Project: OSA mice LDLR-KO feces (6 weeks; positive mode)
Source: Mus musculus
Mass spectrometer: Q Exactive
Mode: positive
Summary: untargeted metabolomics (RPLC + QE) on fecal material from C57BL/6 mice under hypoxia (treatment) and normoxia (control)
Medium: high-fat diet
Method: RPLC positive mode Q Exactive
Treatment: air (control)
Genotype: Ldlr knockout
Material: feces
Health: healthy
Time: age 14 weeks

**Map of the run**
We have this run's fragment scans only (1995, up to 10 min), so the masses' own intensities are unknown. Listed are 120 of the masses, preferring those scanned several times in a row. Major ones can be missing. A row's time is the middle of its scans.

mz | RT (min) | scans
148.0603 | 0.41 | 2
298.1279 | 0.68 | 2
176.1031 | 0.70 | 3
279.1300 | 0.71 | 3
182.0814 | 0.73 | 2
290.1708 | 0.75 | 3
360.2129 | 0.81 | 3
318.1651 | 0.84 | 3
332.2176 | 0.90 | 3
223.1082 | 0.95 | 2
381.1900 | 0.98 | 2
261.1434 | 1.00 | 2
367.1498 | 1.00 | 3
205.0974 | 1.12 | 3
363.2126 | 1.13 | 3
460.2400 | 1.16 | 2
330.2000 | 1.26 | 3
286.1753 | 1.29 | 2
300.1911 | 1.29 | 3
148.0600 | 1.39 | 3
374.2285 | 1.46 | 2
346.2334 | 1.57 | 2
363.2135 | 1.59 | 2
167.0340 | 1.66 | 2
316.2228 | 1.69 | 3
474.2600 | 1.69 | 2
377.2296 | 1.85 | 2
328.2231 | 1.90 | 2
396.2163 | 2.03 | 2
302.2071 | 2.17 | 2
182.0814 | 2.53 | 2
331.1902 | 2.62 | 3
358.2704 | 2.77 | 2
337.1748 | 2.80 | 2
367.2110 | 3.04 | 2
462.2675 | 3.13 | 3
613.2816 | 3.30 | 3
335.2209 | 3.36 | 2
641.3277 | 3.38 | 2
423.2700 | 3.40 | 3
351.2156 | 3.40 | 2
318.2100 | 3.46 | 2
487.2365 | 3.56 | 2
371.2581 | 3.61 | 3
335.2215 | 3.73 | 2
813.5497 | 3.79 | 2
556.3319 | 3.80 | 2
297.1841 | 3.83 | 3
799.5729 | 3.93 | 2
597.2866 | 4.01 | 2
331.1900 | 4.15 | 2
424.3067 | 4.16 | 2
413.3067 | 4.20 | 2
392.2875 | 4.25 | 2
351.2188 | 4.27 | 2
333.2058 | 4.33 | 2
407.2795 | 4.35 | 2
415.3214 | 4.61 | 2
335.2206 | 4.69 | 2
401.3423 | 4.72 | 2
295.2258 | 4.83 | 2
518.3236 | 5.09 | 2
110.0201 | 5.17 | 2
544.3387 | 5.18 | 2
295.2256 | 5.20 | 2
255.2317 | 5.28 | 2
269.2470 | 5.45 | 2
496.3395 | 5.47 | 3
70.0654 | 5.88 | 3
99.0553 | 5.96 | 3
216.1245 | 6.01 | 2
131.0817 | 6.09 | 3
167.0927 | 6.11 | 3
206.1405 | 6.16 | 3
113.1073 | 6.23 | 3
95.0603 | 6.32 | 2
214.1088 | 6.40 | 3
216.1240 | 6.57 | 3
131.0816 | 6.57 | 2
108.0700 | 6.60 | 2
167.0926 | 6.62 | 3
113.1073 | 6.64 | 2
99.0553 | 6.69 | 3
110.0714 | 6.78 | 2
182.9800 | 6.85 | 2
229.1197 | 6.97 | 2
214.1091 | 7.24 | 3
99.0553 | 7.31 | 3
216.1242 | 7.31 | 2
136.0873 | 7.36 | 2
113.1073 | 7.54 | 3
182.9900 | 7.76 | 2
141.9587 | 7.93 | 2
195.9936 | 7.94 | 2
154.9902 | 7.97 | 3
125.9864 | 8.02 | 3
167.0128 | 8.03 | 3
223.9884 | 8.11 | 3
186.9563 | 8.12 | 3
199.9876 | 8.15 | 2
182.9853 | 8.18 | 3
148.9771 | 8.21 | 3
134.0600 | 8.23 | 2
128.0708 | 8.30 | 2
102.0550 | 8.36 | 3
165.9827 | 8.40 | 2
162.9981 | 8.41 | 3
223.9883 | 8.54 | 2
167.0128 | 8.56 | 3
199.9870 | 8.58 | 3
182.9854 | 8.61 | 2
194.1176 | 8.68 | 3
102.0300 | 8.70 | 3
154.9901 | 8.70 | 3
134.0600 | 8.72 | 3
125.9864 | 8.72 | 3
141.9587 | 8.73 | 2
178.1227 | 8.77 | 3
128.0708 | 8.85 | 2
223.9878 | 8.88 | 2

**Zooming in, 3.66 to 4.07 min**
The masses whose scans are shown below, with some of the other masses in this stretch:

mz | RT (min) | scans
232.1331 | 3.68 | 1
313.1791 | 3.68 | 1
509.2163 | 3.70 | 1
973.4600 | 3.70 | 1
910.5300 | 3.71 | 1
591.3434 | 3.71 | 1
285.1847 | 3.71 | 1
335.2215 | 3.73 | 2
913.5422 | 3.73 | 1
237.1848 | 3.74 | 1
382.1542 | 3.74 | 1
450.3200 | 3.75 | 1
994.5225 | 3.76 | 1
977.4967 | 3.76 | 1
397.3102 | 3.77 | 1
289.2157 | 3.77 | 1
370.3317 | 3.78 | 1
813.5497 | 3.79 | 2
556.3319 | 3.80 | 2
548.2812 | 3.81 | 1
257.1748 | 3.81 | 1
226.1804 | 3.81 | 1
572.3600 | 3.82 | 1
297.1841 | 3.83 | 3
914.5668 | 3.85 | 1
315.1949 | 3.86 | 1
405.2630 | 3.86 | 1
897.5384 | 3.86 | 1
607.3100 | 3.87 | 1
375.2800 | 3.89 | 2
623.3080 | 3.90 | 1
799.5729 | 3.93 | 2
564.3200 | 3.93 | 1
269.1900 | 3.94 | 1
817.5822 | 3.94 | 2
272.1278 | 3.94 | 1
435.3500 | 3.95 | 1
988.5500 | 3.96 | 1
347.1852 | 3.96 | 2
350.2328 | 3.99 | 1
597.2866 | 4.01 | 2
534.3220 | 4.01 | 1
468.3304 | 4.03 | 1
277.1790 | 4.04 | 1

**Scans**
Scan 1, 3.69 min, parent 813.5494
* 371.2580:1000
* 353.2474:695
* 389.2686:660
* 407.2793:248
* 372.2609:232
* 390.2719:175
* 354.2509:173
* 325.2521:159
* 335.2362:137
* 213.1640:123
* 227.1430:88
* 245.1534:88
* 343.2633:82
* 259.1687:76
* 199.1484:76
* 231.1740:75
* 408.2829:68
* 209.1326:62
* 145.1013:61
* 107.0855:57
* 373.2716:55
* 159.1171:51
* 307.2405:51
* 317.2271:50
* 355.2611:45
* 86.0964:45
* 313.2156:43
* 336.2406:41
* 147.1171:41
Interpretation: Ion formula C48H77O10+; adduct and structure open. Confidence 1.00. Likely class: Steroids and steroid derivatives.
Annotated peaks:
107.0855: C8H11+
145.1013: C11H13+
147.1171: C11H15+
159.1171: C12H15+
199.1484: C15H19+
209.1326: C16H17+
213.1640: C16H21+
227.1430: C16H19O+
231.1740: C16H23O+
245.1534: C16H21O2+
259.1687: C17H23O2+
307.2405: C23H31+
313.2156: C21H29O2+
317.2271: C24H29+
325.2521: C23H33O+
335.2362: C24H31O+
343.2633: C23H35O2+
353.2474: C24H33O2+
355.2611: C24H35O2+
371.2580: C24H35O3+
373.2716: C24H37O3+
389.2686: C24H37O4+
407.2793: C24H39O5+

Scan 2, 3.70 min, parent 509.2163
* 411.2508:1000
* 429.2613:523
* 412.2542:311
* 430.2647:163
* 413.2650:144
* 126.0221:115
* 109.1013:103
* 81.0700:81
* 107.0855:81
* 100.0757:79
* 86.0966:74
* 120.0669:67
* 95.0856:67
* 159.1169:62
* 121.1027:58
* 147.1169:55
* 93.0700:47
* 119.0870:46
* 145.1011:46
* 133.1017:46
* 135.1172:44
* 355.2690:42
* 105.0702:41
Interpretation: C24H38NaO8S+; most likely C24H38O8S as [M+Na]+. No structure assigned. Confidence 0.90. Likely class: Steroids and steroid derivatives.
Candidates for C24H38O8S [M+Na]+, with the chance of each:
CC(CCC(=O)O)C1CCC2C3C(O)CC4CC(OS(=O)(=O)O)CCC4(C)C3CC(=O)C12C (in silico), p=0.13
CC(CCC(=O)O)C1CCC2C3C(OS(=O)(=O)O)CC4CC(=O)CCC4(C)C3CC(O)C12C, p=0.13
CC(CCC(=O)O)C1CCC2C3C(=O)CC4CC(O)CCC4(C)C3CC(OS(=O)(=O)O)C12C (in silico), p=0.03
none of these, p=0.71
Annotated peaks:
81.0700: C6H9+
93.0700: C7H9+
95.0856: C7H11+
105.0702: C8H9+
107.0855: C8H11+
109.1013: C8H13+
133.1017: C10H13+
135.1172: C10H15+
145.1011: C11H13+
147.1169: C11H15+
159.1169: C12H15+
411.2508: C24H36NaO4+ loss of H2O4S
413.2650: C24H38NaO4+ loss of O4S
429.2613: C24H38NaO5+ loss of SO3

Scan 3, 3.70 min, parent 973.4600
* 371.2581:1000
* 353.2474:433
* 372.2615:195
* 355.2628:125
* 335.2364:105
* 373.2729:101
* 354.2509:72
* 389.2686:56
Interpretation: Ion formula C48H77O16S2+; adduct and structure open. Confidence 0.93. Likely class: Steroids and steroid derivatives. Another ion of the same compound would help confirm this.
Annotated peaks:
335.2364: C24H31O+
353.2474: C24H33O2+
355.2628: C24H35O2+
371.2581: C24H35O3+
373.2729: C24H37O3+
389.2686: C24H37O4+

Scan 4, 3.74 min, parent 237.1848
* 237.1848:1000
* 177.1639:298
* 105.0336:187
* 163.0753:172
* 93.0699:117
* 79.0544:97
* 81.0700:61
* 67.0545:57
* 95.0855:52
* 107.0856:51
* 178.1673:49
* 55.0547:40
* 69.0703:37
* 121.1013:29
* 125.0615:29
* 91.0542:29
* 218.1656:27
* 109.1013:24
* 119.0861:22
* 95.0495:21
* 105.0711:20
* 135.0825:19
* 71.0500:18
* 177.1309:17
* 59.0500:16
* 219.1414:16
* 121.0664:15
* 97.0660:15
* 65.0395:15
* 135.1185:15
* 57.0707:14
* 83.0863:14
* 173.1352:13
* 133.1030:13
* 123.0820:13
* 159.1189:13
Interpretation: C15H25O2+; most likely C15H24O2 as [M+H]+. No structure assigned. Confidence 0.91.
Candidates for C15H24O2 [M+H]+, with the chance of each:
2-(3,5,7-trimethyl-1-adamantyl)acetic acid, CC12CC3(C)CC(C)(C1)CC(CC(=O)O)(C2)C3, p=0.06
[4-(4-methylpent-3-enyl)cyclohex-3-en-1-yl]methyl acetate, CC(=O)OCC1CC=C(CCC=C(C)C)CC1, p=0.05
4E,7Z,10Z-Tridecatrienyl acetate, CCC=CCC=CCC=CCCCOC(C)=O, p=0.03
none of these, p=0.86
Annotated peaks:
55.0547: C4H7+
57.0707: C4H9+
59.0500: C3H7O+
65.0395: C5H5+
67.0545: C5H7+
69.0703: C5H9+
71.0500: C4H7O+
79.0544: C6H7+
81.0700: C6H9+
83.0863: C6H11+
91.0542: C7H7+
93.0699: C7H9+
95.0495: C6H7O+
95.0855: C7H11+
97.0660: C6H9O+
105.0336: C7H5O+
105.0711: C8H9+
107.0856: C8H11+
109.1013: C8H13+
119.0861: C9H11+
121.1013: C9H13+
177.1639: C13H21+ loss of C2H4O2
237.1848: C15H25O2+ precursor

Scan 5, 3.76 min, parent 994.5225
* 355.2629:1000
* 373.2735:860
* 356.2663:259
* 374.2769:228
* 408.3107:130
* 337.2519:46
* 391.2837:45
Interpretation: Ion formula C48H84NO16S2+; adduct and structure open. Another ion of the same compound would help confirm this. Confidence 0.95.
Annotated peaks:
337.2519: C24H33O+
355.2629: C24H35O2+
373.2735: C24H37O3+
391.2837: C24H39O4+
408.3107: C24H42NO4+

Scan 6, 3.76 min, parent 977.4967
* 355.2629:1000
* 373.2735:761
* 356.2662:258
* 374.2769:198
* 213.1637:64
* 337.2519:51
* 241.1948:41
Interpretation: Ion formula C48H81O16S2+; adduct and structure open. Confidence 1.00. Likely class: Steroids and steroid derivatives.
Candidates for C24H40O8S [2M+H]+, with the chance of each:
Cholic acid 3-sulfate, CC(CCC(=O)O)C1CCC2C3C(O)CC4CC(OS(=O)(=O)O)CCC4(C)C3CC(O)C12C, p=0.13
none of these, p=0.87
Annotated peaks:
213.1637: C16H21+
241.1948: C18H25+
337.2519: C24H33O+
355.2629: C24H35O2+
373.2735: C24H37O3+

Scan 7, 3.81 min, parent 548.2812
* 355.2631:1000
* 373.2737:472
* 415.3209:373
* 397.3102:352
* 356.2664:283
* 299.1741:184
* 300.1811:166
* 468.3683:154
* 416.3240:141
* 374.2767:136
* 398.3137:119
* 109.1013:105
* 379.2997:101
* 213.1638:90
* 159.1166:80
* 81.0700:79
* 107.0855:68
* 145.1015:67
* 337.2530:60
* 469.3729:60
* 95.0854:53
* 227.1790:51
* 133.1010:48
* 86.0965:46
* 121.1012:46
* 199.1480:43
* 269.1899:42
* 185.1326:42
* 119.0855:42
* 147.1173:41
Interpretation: By mass alone: 159.1166 C12H15+, 145.1015 C11H13+, 109.1013 C8H13+, 107.0855 C8H11+, 95.0854 C7H11+, 81.0700 C6H9+. No formula scored well. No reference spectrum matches.

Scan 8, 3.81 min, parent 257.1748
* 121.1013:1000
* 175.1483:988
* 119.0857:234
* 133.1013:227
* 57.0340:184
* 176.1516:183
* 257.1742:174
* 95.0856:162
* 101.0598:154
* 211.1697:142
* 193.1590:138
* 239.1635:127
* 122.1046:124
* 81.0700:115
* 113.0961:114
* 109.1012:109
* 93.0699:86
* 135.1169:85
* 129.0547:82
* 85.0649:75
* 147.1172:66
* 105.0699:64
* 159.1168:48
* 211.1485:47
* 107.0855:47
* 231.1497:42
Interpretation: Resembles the [M+H]+ spectrum of Dodecanedioic acid (O=C(O)CCCCCCCCCCC(=O)O, m/z 231.1591); the precursor differs by +C2H2. That gives C14H24O4 ([M+H]+). The link is tentative.
Annotated peaks:
57.0340: C3H5O+
81.0700: C6H9+
85.0649: C5H9O+
93.0699: C7H9+
95.0856: C7H11+
101.0598: C5H9O2+
105.0699: C8H9+
107.0855: C8H11+
109.1012: C8H13+
119.0857: C9H11+
121.1013: C9H13+
133.1013: C10H13+
135.1169: C10H15+
147.1172: C11H15+
159.1168: C12H15+
175.1483: C13H19+
193.1590: C13H21O+ loss of CH2O2 + H2O
211.1697: C13H23O2+ loss of CH2O2
239.1635: C14H23O3+ loss of H2O
257.1742: C14H25O4+ precursor

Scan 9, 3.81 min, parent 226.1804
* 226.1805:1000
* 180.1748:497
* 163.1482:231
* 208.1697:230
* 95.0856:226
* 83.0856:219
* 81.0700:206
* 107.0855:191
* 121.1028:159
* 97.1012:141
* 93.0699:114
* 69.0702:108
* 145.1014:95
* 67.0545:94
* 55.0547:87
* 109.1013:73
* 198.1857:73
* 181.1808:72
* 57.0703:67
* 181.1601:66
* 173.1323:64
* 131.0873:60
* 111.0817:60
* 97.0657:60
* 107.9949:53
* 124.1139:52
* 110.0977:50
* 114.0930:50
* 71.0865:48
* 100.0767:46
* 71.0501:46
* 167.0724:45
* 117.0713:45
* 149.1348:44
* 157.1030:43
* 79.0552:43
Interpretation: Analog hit: FA 13:1;O2 | [M+H-H2O]+ | delta -0.9840 | +HN -O. Ion formula C13H24NO2+. The link is tentative.
Annotated peaks:
55.0547: C4H7+
57.0703: C4H9+
67.0545: C5H7+
69.0702: C5H9+
71.0501: C4H7O+
71.0865: C5H11+
79.0552: C6H7+
81.0700: C6H9+
83.0856: C6H11+
93.0699: C7H9+
95.0856: C7H11+
97.0657: C6H9O+
97.1012: C7H13+
100.0767: C5H10NO+
107.0855: C8H11+
109.1013: C8H13+
111.0817: C7H11O+
163.1482: C12H19+ loss of CH5NO2
180.1748: C12H22N+ loss of CH2O2
181.1601: C12H21O+ loss of CH3NO
226.1805: C13H24NO2+ precursor

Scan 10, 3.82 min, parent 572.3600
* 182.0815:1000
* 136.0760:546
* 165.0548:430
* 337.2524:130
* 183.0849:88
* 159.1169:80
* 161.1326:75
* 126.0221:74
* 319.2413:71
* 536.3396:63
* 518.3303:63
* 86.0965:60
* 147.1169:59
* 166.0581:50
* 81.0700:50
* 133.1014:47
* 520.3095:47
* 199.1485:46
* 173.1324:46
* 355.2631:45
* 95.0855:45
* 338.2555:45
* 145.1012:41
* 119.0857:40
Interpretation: C33H50NO7+; most likely C33H49NO7 as [M+H]+. No structure assigned. Confidence 0.98. Likely class: Steroids and steroid derivatives.
Annotated peaks:
81.0700: C6H9+
86.0965: C5H12N+
95.0855: C7H11+
119.0857: C9H11+
133.1014: C10H13+
136.0760: C8H10NO+
145.1012: C11H13+
147.1169: C11H15+
159.1169: C12H15+
161.1326: C12H17+
165.0548: C9H9O3+
173.1324: C13H17+
182.0815: C9H12NO3+
199.1485: C15H19+
319.2413: C24H31+
337.2524: C24H33O+
355.2631: C24H35O2+
518.3303: C33H44NO4+ loss of 3 H2O
520.3095: C32H42NO5+
536.3396: C33H46NO5+ loss of 2 H2O

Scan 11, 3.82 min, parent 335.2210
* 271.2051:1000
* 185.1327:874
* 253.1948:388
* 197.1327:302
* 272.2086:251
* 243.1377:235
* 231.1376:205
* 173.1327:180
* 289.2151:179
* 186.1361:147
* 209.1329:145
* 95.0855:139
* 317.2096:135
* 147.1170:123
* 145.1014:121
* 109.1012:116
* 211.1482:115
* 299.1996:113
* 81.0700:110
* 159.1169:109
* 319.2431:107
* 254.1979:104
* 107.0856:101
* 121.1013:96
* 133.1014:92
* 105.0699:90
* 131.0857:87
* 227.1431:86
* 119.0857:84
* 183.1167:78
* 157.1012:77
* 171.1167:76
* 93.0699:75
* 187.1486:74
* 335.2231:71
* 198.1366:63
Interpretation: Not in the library, but it fragments like 7beta,18-Dihydroxykaurenolide (C=C1CC23CC1CCC2C1(C)CCCC2(CO)C(=O)OC(C21)C3O) offset by +2.0157 = +H2. Ion C20H31O4+, neutral C20H30O4. Treat the relationship as a lead only.
Annotated peaks:
81.0700: C6H9+
93.0699: C7H9+
95.0855: C7H11+
105.0699: C8H9+
107.0856: C8H11+
109.1012: C8H13+
119.0857: C9H11+
121.1013: C9H13+
131.0857: C10H11+
133.1014: C10H13+
145.1014: C11H13+
147.1170: C11H15+
157.1012: C12H13+
159.1169: C12H15+
171.1167: C13H15+
173.1327: C13H17+
183.1167: C14H15+
185.1327: C14H17+
187.1486: C14H19+
253.1948: C19H25+
271.2051: C19H27O+ loss of CH2O2 + H2O
289.2151: C19H29O2+ loss of CH2O2
317.2096: C20H29O3+ loss of H2O
335.2231: C20H31O4+ precursor

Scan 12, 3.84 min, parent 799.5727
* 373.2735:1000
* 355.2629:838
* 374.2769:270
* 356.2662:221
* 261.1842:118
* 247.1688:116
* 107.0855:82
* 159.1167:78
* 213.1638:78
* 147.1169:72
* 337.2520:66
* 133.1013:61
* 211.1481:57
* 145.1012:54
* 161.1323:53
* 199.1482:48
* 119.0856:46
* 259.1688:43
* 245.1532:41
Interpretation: Ion formula C48H79O9+; adduct and structure open. Another ion of the same compound would help confirm this. Confidence 0.92.
Annotated peaks:
107.0855: C8H11+
119.0856: C9H11+
133.1013: C10H13+
145.1012: C11H13+
147.1169: C11H15+
159.1167: C12H15+
161.1323: C12H17+
199.1482: C15H19+
211.1481: C16H19+
213.1638: C16H21+
245.1532: C16H21O2+
247.1688: C16H23O2+
259.1688: C17H23O2+
261.1842: C17H25O2+
337.2520: C24H33O+
355.2629: C24H35O2+
373.2735: C24H37O3+

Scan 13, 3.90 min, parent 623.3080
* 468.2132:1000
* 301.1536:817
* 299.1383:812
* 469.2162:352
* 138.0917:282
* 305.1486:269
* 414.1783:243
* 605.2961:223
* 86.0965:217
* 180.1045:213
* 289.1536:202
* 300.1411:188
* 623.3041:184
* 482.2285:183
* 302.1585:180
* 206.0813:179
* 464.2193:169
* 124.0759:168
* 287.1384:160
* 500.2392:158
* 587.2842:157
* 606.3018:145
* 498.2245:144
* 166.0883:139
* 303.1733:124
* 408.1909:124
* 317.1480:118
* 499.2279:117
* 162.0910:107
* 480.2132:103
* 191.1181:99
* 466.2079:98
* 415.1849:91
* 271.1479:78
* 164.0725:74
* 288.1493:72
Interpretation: C33H43N4O8+; most likely C33H42N4O8 as [M+H]+. No structure assigned. Confidence 0.96. Likely class: Tetrapyrroles and derivatives.
Annotated peaks:
86.0965: C5H12N+
124.0759: C7H10NO+
138.0917: C8H12NO+
162.0910: C10H12NO+
191.1181: C11H15N2O+
206.0813: C11H12NO3+
271.1479: C21H19+
287.1384: C16H19N2O3+
288.1493: C19H18N3+
289.1536: C16H21N2O3+
299.1383: C17H19N2O3+
301.1536: C17H21N2O3+
303.1733: C22H23O+
305.1486: C16H21N2O4+
408.1909: C23H26N3O4+
468.2132: C25H30N3O6+
480.2132: C26H30N3O6+
482.2285: C26H32N3O6+
499.2279: C26H33N3O7+•
500.2392: C26H34N3O7+
587.2842: C33H39N4O6+ loss of 2 H2O
605.2961: C33H41N4O7+ loss of H2O
606.3018: C33H42N4O7+•
623.3041: C33H43N4O8+ precursor

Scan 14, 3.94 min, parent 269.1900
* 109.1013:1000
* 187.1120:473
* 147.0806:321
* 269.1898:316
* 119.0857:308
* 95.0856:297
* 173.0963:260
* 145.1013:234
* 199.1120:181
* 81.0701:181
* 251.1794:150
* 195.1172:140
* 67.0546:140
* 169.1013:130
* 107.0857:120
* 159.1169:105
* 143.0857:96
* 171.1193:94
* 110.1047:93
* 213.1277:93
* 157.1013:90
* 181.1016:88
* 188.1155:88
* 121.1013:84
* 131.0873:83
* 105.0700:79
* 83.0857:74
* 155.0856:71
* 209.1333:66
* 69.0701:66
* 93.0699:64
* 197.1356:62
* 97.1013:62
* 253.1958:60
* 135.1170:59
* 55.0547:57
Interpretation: Ion formula C19H25O+; adduct and structure open. Confidence 1.00.
Annotated peaks:
55.0547: C4H7+
67.0546: C5H7+
69.0701: C5H9+
81.0701: C6H9+
83.0857: C6H11+
93.0699: C7H9+
95.0856: C7H11+
97.1013: C7H13+
105.0700: C8H9+
107.0857: C8H11+
109.1013: C8H13+
119.0857: C9H11+
121.1013: C9H13+
135.1170: C10H15+
143.0857: C11H11+
145.1013: C11H13+
147.0806: C10H11O+
155.0856: C12H11+
157.1013: C12H13+
159.1169: C12H15+
169.1013: C13H13+
173.0963: C12H13O+ loss of C7H12
181.1016: C14H13+ loss of C5H12O
187.1120: C13H15O+ loss of C6H10
195.1172: C15H15+ loss of C4H10O
199.1120: C14H15O+ loss of C5H10
209.1333: C16H17+ loss of C3H8O
213.1277: C15H17O+ loss of C4H8
251.1794: C19H23+ loss of H2O
269.1898: C19H25O+ precursor

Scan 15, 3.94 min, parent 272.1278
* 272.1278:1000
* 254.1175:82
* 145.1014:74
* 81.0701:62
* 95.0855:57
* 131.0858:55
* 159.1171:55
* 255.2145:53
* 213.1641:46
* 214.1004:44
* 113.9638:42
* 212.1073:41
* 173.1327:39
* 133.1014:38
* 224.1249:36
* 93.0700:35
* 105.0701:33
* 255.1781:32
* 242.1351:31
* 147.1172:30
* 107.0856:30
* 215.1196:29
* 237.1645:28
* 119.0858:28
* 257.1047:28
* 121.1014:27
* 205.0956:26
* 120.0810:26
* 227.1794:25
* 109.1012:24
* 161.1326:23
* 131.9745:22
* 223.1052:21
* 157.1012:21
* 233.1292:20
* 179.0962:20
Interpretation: Tentative composition C16H18NO3+. Confidence 0.68.
Annotated peaks:
81.0701: C6H9+
93.0700: C7H9+
95.0855: C7H11+
105.0701: C8H9+
107.0856: C8H11+
109.1012: C8H13+
119.0858: C9H11+
120.0810: C8H10N+
121.1014: C9H13+
131.0858: C10H11+
133.1014: C10H13+
145.1014: C11H13+
147.1172: C11H15+
157.1012: C12H13+
159.1171: C12H15+
173.1327: C13H17+ loss of C3HNO3
212.1073: C14H14NO+ loss of C2H4O2
214.1004: C14H14O2+•
254.1175: C16H16NO2+ loss of H2O
257.1047: C15H15NO3+•
272.1278: C16H18NO3+ precursor

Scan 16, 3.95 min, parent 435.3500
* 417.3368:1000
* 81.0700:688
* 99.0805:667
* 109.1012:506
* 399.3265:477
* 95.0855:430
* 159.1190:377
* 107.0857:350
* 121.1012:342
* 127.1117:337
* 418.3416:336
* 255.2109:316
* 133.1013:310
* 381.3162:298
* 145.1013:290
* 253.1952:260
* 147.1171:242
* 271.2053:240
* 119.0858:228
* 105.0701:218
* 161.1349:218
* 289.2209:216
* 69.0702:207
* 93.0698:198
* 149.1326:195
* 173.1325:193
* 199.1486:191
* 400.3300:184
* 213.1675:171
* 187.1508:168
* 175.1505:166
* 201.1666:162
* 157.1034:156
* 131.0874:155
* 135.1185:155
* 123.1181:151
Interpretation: Ion formula C27H47O4+; adduct and structure open. Confidence 1.00. Likely class: Steroids and steroid derivatives.
Annotated peaks:
69.0702: C5H9+
81.0700: C6H9+
93.0698: C7H9+
95.0855: C7H11+
99.0805: C6H11O+
105.0701: C8H9+
107.0857: C8H11+
109.1012: C8H13+
119.0858: C9H11+
121.1012: C9H13+
127.1117: C8H15O+
133.1013: C10H13+
145.1013: C11H13+
147.1171: C11H15+
149.1326: C11H17+
173.1325: C13H17+
199.1486: C15H19+
381.3162: C27H41O+ loss of 3 H2O
399.3265: C27H43O2+ loss of 2 H2O
417.3368: C27H45O3+ loss of H2O

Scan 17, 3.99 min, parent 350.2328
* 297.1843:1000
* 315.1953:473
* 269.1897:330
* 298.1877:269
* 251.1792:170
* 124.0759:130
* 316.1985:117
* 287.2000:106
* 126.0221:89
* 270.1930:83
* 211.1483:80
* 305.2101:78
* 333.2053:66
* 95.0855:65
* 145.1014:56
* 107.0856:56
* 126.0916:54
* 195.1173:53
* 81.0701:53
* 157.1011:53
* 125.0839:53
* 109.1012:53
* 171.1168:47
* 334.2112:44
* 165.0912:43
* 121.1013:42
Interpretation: C20H32NO4+; most likely C20H28O4 as [M+NH4]+. No structure assigned. Confidence 0.98.
Candidates for C20H28O4 [M+NH4]+, with the chance of each:
CC(C)(O)c1ccc2c(c1)C(O)CC1C(C)(C(=O)O)CCCC21C, p=0.05
C=C1C(O)CCC2(CO)CCC34C(=O)OC(CC3C)C3CC1C2C34, p=0.03
7beta,12alpha-Dihydroxykaurenolide, C=C1CC23CC1C(O)CC2C1(C)CCCC2(C)C(=O)OC(C21)C3O, p=0.03
none of these, p=0.89
Annotated peaks:
81.0701: C6H9+
95.0855: C7H11+
107.0856: C8H11+
109.1012: C8H13+
121.1013: C9H13+
145.1014: C11H13+
157.1011: C12H13+
165.0912: C10H13O2+
171.1168: C13H15+
251.1792: C19H23+
269.1897: C19H25O+
287.2000: C19H27O2+ loss of CH5NO2
297.1843: C20H25O2+ loss of 2 H2O + NH3
305.2101: C19H29O3+ loss of CH3NO
315.1953: C20H27O3+ loss of H2O + NH3
333.2053: C20H29O4+ loss of NH3

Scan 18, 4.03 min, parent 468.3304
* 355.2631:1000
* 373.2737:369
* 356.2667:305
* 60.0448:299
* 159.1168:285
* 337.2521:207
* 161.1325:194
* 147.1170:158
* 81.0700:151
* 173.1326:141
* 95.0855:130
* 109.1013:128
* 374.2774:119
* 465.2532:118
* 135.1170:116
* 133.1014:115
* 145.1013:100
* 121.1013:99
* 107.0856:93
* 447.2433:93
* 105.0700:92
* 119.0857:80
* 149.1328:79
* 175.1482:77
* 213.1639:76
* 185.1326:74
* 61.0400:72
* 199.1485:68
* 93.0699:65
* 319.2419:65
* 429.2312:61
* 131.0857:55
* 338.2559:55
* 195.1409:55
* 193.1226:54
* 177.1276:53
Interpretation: Ion formula C26H46NO6+; adduct and structure open. Confidence 0.91. Likely class: Steroids and steroid derivatives.
Annotated peaks:
81.0700: C6H9+
93.0699: C7H9+
95.0855: C7H11+
105.0700: C8H9+
107.0856: C8H11+
109.1013: C8H13+
119.0857: C9H11+
121.1013: C9H13+
131.0857: C10H11+
133.1014: C10H13+
135.1170: C10H15+
145.1013: C11H13+
147.1170: C11H15+
149.1328: C11H17+
159.1168: C12H15+
161.1325: C12H17+
173.1326: C13H17+
175.1482: C13H19+
177.1276: C12H17O+
185.1326: C14H17+
193.1226: C12H17O2+
199.1485: C15H19+
213.1639: C16H21+
319.2419: C24H31+
337.2521: C24H33O+
355.2631: C24H35O2+
373.2737: C24H37O3+

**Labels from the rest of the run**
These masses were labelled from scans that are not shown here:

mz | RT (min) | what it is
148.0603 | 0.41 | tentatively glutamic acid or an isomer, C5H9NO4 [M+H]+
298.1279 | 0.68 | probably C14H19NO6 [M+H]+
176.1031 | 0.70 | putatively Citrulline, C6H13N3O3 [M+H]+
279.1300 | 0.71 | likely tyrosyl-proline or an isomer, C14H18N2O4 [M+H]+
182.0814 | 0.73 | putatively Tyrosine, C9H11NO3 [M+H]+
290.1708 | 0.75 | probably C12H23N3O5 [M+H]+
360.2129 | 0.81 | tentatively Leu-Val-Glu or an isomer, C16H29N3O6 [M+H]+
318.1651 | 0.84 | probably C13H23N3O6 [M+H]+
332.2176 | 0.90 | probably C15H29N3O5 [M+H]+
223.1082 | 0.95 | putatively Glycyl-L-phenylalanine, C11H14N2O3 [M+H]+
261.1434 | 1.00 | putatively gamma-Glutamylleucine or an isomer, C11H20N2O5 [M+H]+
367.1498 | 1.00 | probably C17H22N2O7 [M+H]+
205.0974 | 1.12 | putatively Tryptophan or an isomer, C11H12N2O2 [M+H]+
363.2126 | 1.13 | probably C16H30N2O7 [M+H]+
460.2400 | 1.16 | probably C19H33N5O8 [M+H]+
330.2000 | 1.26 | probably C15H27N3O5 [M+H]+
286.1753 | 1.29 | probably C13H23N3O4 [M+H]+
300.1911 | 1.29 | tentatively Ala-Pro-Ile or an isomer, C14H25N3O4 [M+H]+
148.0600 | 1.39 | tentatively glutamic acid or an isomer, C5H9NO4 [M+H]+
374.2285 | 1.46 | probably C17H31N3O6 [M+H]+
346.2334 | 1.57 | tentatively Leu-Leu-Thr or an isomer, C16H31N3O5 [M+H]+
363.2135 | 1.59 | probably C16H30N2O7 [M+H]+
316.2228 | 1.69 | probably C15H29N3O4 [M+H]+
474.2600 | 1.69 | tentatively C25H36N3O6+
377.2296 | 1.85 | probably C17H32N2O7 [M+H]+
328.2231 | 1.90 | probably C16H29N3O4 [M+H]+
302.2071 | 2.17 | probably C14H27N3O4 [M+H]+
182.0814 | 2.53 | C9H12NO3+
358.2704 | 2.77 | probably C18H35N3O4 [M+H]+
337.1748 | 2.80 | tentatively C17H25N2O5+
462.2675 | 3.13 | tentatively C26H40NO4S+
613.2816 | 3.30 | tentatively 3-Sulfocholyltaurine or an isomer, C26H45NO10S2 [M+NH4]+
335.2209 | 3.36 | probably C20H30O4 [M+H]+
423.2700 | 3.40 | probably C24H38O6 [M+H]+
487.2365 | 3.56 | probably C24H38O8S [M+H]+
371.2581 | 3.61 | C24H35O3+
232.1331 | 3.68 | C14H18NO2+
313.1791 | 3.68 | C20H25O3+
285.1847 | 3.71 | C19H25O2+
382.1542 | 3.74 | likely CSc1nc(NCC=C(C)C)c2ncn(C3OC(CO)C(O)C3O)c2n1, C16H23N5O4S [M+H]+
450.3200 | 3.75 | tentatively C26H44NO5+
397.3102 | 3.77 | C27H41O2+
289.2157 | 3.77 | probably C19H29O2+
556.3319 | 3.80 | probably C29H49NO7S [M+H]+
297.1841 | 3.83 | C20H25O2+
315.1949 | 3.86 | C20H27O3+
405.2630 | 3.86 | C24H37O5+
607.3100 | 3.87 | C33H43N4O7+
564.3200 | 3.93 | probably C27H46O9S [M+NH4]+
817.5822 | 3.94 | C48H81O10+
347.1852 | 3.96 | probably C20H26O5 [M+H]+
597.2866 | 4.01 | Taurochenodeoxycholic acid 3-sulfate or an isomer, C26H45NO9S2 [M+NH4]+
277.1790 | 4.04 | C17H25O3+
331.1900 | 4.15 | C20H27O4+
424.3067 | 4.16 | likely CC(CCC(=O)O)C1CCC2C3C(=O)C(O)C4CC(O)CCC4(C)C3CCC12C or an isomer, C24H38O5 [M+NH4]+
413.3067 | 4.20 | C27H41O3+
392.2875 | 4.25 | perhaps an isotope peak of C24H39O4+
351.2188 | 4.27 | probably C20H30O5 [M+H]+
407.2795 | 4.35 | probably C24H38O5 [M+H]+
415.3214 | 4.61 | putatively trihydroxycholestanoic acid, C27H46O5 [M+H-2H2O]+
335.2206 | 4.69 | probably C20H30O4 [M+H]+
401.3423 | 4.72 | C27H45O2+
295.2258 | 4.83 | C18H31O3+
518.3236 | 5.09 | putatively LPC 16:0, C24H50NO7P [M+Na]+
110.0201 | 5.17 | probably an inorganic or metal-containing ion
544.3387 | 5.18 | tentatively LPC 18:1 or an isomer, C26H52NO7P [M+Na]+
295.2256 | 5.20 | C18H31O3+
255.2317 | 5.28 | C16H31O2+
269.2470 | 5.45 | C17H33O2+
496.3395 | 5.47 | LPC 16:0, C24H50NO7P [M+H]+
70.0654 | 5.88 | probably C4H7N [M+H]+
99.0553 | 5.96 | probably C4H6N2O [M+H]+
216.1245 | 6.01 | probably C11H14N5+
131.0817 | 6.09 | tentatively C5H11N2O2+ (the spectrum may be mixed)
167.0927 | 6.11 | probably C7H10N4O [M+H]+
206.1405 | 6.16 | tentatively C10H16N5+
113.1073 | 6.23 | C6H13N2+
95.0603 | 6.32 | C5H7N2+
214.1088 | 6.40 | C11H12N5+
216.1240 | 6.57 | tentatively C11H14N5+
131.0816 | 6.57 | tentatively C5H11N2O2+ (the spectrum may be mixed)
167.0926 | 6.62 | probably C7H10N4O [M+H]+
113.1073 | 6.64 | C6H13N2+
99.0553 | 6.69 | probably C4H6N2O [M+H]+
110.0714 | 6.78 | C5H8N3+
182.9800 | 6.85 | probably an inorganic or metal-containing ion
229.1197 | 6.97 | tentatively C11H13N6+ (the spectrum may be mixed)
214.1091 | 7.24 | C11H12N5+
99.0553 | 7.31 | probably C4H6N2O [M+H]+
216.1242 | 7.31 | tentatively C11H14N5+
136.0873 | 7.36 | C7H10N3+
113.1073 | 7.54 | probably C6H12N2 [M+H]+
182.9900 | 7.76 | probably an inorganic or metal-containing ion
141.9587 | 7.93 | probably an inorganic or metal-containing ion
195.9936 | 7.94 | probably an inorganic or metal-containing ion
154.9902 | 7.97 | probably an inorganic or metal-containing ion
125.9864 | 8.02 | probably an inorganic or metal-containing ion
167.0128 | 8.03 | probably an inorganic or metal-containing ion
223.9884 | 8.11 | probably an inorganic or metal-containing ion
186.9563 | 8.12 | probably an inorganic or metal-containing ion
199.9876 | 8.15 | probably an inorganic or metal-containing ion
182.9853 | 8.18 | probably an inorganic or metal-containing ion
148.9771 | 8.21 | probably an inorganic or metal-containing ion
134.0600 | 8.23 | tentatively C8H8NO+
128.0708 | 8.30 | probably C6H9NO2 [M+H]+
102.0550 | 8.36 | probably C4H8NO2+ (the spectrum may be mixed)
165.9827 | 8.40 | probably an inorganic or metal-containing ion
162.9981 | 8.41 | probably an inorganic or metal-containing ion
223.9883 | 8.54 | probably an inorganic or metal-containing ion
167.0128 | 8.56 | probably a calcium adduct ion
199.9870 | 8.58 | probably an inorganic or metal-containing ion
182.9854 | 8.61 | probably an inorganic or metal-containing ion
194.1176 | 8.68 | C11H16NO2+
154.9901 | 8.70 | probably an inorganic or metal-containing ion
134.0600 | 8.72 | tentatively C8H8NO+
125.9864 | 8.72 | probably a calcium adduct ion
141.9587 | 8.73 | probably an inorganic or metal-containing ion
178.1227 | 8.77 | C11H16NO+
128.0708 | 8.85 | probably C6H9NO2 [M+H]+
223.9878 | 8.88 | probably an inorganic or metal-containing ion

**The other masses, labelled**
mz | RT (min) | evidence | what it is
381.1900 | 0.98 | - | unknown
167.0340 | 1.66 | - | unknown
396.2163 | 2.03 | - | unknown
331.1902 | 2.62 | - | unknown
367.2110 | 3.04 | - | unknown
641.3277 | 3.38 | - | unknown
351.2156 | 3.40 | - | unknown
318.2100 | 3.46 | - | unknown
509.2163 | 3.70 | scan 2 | probably C24H38O8S [M+Na]+
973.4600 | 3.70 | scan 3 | probably C48H77O16S2+
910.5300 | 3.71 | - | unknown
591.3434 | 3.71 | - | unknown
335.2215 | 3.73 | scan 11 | C20H31O4+
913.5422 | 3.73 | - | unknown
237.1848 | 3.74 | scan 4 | probably C15H24O2 [M+H]+
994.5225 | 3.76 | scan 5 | probably C48H84NO16S2+
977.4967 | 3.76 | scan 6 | C48H81O16S2+
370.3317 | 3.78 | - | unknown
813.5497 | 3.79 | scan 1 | C48H77O10+
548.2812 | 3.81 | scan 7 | unknown
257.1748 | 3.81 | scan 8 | probably C14H24O4 [M+H]+
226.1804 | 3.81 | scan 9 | C13H24NO2+
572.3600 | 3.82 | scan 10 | probably C33H49NO7 [M+H]+
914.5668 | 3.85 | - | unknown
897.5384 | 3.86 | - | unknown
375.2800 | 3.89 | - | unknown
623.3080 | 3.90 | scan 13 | probably C33H42N4O8 [M+H]+
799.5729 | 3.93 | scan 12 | probably C48H79O9+
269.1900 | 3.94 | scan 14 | C19H25O+
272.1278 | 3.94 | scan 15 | tentatively C16H18NO3+
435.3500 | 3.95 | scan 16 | C27H47O4+
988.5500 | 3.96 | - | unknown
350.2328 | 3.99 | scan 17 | probably C20H28O4 [M+NH4]+
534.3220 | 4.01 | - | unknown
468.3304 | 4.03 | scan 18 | C26H46NO6+
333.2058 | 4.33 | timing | probably [M+H-H2O]+ of the molecule that gives 351.2188 (C20H30O5)
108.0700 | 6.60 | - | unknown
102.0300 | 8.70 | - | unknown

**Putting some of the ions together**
- At 4.27 min, 2 masses probably come from one molecule, C20H30O5: 351.2188 [M+H]+ and 333.2058 [M+H-H2O]+.